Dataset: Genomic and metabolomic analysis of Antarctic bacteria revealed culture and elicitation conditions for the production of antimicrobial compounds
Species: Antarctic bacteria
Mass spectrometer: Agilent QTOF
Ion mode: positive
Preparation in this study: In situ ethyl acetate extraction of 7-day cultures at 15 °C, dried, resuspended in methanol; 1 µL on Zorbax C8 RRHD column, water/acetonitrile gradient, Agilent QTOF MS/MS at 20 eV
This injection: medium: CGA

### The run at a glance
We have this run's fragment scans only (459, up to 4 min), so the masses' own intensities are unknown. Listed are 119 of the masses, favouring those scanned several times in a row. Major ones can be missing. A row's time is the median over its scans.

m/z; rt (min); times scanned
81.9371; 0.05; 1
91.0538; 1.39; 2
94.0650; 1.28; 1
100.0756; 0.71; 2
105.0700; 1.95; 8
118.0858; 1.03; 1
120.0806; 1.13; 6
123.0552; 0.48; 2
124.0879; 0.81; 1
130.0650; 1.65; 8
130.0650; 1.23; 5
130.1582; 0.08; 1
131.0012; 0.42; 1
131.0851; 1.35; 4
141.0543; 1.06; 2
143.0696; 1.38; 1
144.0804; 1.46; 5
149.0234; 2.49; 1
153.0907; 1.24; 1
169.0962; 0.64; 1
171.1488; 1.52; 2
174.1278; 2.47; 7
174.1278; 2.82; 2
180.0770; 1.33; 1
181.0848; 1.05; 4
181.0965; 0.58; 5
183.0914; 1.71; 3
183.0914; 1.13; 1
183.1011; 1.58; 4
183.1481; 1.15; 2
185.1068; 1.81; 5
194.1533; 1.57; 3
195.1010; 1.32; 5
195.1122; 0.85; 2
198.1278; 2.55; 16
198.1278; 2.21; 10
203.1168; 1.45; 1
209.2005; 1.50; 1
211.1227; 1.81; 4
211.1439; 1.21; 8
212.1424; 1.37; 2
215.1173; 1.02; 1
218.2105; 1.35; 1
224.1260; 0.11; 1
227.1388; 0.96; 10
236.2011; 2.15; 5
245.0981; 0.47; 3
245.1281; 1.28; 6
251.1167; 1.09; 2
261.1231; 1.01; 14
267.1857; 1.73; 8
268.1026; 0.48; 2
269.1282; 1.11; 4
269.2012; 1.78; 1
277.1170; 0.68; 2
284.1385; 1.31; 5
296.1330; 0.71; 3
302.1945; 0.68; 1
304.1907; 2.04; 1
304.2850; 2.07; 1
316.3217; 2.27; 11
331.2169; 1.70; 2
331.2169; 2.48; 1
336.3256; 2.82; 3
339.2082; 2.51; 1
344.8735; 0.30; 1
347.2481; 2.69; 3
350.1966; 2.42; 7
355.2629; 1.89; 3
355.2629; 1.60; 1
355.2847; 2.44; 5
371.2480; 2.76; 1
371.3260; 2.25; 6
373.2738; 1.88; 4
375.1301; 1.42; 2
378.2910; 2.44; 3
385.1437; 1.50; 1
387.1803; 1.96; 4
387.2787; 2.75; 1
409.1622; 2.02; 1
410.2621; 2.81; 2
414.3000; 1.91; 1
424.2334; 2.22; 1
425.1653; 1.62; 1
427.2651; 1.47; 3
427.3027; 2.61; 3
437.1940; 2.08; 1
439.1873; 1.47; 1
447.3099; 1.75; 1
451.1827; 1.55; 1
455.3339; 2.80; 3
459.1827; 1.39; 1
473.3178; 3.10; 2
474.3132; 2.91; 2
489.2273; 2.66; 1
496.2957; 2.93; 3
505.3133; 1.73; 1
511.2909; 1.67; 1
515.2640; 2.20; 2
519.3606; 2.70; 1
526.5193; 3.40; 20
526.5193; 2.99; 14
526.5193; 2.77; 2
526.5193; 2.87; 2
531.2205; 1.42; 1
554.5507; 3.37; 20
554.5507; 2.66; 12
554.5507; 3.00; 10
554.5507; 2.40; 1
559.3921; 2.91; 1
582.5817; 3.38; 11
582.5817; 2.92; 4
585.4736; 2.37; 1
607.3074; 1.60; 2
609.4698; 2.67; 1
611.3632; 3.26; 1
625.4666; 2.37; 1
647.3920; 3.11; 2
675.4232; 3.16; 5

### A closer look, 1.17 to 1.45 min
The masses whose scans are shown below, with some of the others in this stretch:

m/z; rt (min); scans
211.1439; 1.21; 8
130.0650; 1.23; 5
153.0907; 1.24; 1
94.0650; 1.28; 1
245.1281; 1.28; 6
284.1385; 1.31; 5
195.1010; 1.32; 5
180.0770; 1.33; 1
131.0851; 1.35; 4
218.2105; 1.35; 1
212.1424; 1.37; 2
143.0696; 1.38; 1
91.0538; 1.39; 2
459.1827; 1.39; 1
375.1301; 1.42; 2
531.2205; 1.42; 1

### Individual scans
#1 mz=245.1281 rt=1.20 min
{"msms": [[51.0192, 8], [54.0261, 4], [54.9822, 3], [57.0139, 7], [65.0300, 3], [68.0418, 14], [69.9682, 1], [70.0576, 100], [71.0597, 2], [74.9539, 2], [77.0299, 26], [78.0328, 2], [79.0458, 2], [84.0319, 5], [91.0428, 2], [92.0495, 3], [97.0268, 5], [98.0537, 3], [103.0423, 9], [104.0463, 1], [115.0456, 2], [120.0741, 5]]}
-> Best ion formula, uncertain: C14H17N2O2+. This scan alone may not settle the call. Much of the strong signal is not assigned to this ion.

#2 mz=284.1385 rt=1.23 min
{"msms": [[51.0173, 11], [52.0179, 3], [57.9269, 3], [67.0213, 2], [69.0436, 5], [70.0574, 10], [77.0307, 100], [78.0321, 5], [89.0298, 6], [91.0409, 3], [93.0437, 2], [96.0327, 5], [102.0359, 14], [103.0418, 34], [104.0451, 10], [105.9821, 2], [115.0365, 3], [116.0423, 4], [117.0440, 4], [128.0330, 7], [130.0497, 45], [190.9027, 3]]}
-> Ion formula C16H18N3O2+; adduct and structure open. This scan alone may not settle the call. Much of the strong signal is not assigned to this ion.

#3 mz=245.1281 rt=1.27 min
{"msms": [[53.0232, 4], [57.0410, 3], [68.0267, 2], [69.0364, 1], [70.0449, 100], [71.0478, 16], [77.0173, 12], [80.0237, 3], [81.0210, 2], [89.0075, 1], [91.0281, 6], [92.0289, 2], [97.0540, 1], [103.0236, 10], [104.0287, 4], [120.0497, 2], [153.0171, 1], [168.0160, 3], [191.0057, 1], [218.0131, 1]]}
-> Best ion formula, uncertain: C14H17N2O2+. This scan alone may not settle the call. Much of the strong signal is not assigned to this ion.

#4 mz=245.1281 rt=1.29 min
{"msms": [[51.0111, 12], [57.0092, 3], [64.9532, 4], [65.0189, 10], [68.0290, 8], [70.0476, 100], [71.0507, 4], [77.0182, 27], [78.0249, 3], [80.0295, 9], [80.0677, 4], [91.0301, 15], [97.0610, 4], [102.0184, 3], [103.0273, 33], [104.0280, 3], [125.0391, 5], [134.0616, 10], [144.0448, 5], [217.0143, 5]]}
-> Best ion formula, uncertain: C14H17N2O2+. This scan alone may not settle the call. Much of the strong signal is not assigned to this ion.

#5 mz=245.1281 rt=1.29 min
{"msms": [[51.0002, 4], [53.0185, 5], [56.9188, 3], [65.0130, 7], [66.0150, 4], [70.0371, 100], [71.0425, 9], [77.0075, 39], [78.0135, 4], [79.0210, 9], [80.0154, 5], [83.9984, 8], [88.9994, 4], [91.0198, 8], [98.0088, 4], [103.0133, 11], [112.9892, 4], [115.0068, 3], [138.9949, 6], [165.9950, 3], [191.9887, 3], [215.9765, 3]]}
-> Best ion formula, uncertain: C14H17N2O2+. This scan alone may not settle the call. Much of the strong signal is not assigned to this ion.

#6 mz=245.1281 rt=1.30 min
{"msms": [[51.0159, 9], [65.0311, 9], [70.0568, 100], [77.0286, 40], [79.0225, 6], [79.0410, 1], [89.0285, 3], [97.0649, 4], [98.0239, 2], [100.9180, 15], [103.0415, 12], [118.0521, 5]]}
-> Best ion formula, uncertain: C14H17N2O2+. This scan alone may not settle the call. Much of the strong signal is not assigned to this ion.

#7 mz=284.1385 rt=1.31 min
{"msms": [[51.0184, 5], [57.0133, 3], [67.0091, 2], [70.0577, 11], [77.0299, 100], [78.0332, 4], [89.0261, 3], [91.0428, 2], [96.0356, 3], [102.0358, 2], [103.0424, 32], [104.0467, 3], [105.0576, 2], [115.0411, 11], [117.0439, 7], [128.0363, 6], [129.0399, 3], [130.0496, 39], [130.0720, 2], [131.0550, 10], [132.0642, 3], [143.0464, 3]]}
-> Ion formula C16H18N3O2+; adduct and structure open. This scan alone may not settle the call. Much of the strong signal is not assigned to this ion.

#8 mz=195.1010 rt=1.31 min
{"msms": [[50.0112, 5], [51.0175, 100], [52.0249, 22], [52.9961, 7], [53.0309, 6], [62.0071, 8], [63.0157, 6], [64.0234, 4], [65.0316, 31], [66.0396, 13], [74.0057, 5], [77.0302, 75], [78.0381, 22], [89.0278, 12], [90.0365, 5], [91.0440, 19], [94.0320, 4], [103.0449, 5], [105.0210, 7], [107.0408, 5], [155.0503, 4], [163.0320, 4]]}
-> Ion formula C11H15O3+; adduct and structure open. This scan alone may not settle the call. Much of the strong signal is not assigned to this ion.

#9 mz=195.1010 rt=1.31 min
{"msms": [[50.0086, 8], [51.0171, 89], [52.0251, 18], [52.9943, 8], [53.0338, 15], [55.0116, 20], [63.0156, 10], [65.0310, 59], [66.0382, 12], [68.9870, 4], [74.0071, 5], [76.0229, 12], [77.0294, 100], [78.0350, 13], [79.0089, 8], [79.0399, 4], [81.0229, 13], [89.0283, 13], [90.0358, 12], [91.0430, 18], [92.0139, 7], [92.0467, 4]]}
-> Ion formula C11H15O3+; adduct and structure open. This scan alone may not settle the call. Much of the strong signal is not assigned to this ion.

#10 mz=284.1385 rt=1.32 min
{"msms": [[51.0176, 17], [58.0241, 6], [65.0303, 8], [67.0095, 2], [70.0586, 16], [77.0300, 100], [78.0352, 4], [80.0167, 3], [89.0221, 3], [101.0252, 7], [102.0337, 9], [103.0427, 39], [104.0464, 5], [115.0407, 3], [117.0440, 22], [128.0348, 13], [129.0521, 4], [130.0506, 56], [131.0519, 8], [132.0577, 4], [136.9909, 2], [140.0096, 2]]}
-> Ion formula C16H18N3O2+; adduct and structure open. This scan alone may not settle the call. Much of the strong signal is not assigned to this ion.

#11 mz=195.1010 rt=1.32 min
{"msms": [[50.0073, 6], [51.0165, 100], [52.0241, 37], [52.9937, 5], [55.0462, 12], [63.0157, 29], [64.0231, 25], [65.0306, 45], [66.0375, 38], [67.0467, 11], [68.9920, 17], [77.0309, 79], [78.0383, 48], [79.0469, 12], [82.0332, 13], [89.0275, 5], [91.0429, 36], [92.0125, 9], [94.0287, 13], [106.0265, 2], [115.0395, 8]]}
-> Ion formula C11H15O3+; adduct and structure open. This scan alone may not settle the call. Much of the strong signal is not assigned to this ion.

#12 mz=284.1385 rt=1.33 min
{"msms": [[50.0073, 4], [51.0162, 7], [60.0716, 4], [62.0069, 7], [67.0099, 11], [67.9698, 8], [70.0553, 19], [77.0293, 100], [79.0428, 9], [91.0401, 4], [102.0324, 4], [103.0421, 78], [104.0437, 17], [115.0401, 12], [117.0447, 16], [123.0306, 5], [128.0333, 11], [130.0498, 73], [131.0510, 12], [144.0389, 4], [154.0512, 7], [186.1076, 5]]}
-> Ion formula C16H18N3O2+; adduct and structure open. This scan alone may not settle the call. Much of the strong signal is not assigned to this ion.

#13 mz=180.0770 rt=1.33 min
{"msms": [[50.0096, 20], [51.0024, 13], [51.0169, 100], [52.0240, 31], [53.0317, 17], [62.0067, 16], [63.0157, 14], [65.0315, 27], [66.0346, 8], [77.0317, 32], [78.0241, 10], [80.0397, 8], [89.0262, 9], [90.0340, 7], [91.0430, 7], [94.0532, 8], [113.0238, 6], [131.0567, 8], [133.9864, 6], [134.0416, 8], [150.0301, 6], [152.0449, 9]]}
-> By mass alone: 113.0238 C5H5O3+, 90.0340 C6H4N+.

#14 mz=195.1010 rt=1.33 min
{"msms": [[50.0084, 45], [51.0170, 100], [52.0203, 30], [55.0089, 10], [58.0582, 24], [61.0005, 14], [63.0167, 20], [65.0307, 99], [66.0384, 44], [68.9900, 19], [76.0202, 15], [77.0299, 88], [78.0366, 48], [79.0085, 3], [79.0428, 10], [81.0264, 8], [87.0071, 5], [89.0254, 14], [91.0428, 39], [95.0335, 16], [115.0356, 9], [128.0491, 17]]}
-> Ion formula C11H15O3+; adduct and structure open. This scan alone may not settle the call. Much of the strong signal is not assigned to this ion.

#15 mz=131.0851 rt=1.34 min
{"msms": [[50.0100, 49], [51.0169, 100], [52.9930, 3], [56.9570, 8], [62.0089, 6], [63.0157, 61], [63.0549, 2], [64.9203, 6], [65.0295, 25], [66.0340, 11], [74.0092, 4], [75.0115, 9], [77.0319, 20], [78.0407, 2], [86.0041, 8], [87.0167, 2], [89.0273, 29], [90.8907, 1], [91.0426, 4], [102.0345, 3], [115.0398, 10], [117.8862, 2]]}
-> Best ion formula, uncertain: C10H11+. This scan alone may not settle the call. Much of the strong signal is not assigned to this ion.

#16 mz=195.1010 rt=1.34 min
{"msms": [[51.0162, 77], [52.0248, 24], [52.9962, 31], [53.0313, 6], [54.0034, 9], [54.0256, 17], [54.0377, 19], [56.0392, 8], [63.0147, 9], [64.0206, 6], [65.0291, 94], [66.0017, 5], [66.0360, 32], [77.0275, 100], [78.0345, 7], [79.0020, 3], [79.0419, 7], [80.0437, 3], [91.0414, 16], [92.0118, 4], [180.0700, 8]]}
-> Ion formula C11H15O3+; adduct and structure open. This scan alone may not settle the call. Much of the strong signal is not assigned to this ion.

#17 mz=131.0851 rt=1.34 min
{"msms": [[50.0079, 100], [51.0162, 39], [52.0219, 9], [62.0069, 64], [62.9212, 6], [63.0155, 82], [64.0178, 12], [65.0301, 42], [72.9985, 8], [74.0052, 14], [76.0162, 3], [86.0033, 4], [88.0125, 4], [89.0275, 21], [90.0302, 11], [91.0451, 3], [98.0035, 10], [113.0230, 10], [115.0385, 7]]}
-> Best ion formula, uncertain: C10H11+. This scan alone may not settle the call. Much of the strong signal is not assigned to this ion.

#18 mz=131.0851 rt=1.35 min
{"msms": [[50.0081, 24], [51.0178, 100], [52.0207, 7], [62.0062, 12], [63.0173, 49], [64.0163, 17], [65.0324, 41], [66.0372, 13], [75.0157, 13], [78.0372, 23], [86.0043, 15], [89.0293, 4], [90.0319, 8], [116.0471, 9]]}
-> Best ion formula, uncertain: C10H11+. This scan alone may not settle the call. Much of the strong signal is not assigned to this ion.

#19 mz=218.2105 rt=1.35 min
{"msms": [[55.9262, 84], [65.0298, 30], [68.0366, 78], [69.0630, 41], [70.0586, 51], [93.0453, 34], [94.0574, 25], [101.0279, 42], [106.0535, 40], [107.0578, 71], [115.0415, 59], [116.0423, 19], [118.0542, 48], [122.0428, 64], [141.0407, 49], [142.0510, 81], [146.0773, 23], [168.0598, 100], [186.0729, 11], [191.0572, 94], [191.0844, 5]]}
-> Best ion formula, uncertain: C12H28NO2+. This scan alone may not settle the call. Much of the strong signal is not assigned to this ion.

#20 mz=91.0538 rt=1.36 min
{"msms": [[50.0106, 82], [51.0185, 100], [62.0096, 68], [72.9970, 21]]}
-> Ion formula C7H7+; adduct and structure open. This scan alone may not settle the call. Much of the strong signal is not assigned to this ion.

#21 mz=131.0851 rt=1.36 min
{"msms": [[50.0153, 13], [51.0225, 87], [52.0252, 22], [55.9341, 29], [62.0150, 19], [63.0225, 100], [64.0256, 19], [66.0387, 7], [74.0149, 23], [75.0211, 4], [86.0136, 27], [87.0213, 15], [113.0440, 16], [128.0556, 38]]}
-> Best ion formula, uncertain: C10H11+. This scan alone may not settle the call.
Peak formulas, by exact mass: m/z 63.0225 C5H3+ loss of C5H8; m/z 51.0225 C4H3+ loss of C6H8

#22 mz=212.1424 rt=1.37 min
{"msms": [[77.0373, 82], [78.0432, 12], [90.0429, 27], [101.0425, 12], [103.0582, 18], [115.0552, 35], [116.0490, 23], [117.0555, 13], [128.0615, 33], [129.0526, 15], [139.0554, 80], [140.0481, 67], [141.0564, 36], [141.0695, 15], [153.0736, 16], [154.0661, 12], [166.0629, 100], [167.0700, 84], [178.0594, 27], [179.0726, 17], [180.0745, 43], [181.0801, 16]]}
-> Best ion formula, uncertain: C15H18N+. Much of the strong signal is not assigned to this ion.

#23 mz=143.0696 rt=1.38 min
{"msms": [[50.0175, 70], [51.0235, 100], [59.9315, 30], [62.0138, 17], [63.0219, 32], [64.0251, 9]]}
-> Ion C7H11O3+, likely [M+H]+ of C7H10O3; structure open.
Possible structures for C7H10O3 [M+H]+ (probability): 0.12 methyl 3-(2-methyloxiran-2-yl)prop-2-enoate, COC(=O)C=CC1(C)CO1; 0.03 prop-2-enyl 3-oxobutanoate, C=CCOC(=O)CC(C)=O; 0.85 other
Peak formulas, by exact mass: m/z 63.0219 C5H3+; m/z 51.0235 C4H3+ loss of C3H8O3

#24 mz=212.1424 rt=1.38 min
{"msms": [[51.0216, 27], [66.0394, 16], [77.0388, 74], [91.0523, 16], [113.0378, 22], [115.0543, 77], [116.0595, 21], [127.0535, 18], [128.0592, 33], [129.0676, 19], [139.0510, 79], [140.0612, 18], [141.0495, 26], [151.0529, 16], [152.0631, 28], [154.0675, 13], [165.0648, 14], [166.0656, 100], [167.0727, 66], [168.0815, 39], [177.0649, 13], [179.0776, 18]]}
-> Ion C15H18N+, likely [M+H]+ of C15H17N; structure open.

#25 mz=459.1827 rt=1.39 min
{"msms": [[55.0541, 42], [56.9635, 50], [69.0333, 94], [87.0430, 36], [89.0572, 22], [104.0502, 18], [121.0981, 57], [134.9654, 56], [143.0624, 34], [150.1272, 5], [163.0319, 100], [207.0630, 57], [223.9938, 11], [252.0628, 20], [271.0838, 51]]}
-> By mass alone: 87.0430 C4H7O2+, 55.0541 C4H7+.

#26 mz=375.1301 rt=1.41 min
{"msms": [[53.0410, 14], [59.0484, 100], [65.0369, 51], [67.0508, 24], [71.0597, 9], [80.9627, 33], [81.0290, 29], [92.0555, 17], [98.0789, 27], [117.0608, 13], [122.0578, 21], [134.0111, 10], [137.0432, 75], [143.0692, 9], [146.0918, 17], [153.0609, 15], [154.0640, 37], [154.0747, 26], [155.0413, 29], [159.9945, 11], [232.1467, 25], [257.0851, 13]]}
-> By mass alone: 71.0597 C3H7N2+, 59.0484 C3H7O+.

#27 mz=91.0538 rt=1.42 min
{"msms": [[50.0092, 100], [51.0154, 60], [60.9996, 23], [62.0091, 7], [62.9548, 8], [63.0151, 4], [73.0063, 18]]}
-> Ion formula C7H7+; adduct and structure open. This scan alone may not settle the call. Much of the strong signal is not assigned to this ion.

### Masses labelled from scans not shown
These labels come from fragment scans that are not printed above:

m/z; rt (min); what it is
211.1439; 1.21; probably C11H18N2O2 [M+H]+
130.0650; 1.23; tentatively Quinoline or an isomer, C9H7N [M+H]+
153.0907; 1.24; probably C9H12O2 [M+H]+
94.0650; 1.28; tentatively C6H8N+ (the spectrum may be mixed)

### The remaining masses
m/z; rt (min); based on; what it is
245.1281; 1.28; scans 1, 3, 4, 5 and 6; tentatively C14H17N2O2+ (the spectrum may be mixed)
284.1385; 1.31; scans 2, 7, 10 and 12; probably C16H18N3O2+ (the spectrum may be mixed)
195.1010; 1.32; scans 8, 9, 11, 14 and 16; probably C11H15O3+ (the spectrum may be mixed)
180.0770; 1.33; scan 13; not assigned
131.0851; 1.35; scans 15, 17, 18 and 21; tentatively C10H11+ (the spectrum may be mixed)
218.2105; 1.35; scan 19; tentatively C12H28NO2+ (the spectrum may be mixed)
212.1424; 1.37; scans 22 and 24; probably C15H17N [M+H]+
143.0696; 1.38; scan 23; probably C7H10O3 [M+H]+
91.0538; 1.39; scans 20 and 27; probably C7H7+ (the spectrum may be mixed)
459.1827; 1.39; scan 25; not assigned
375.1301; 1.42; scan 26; not assigned
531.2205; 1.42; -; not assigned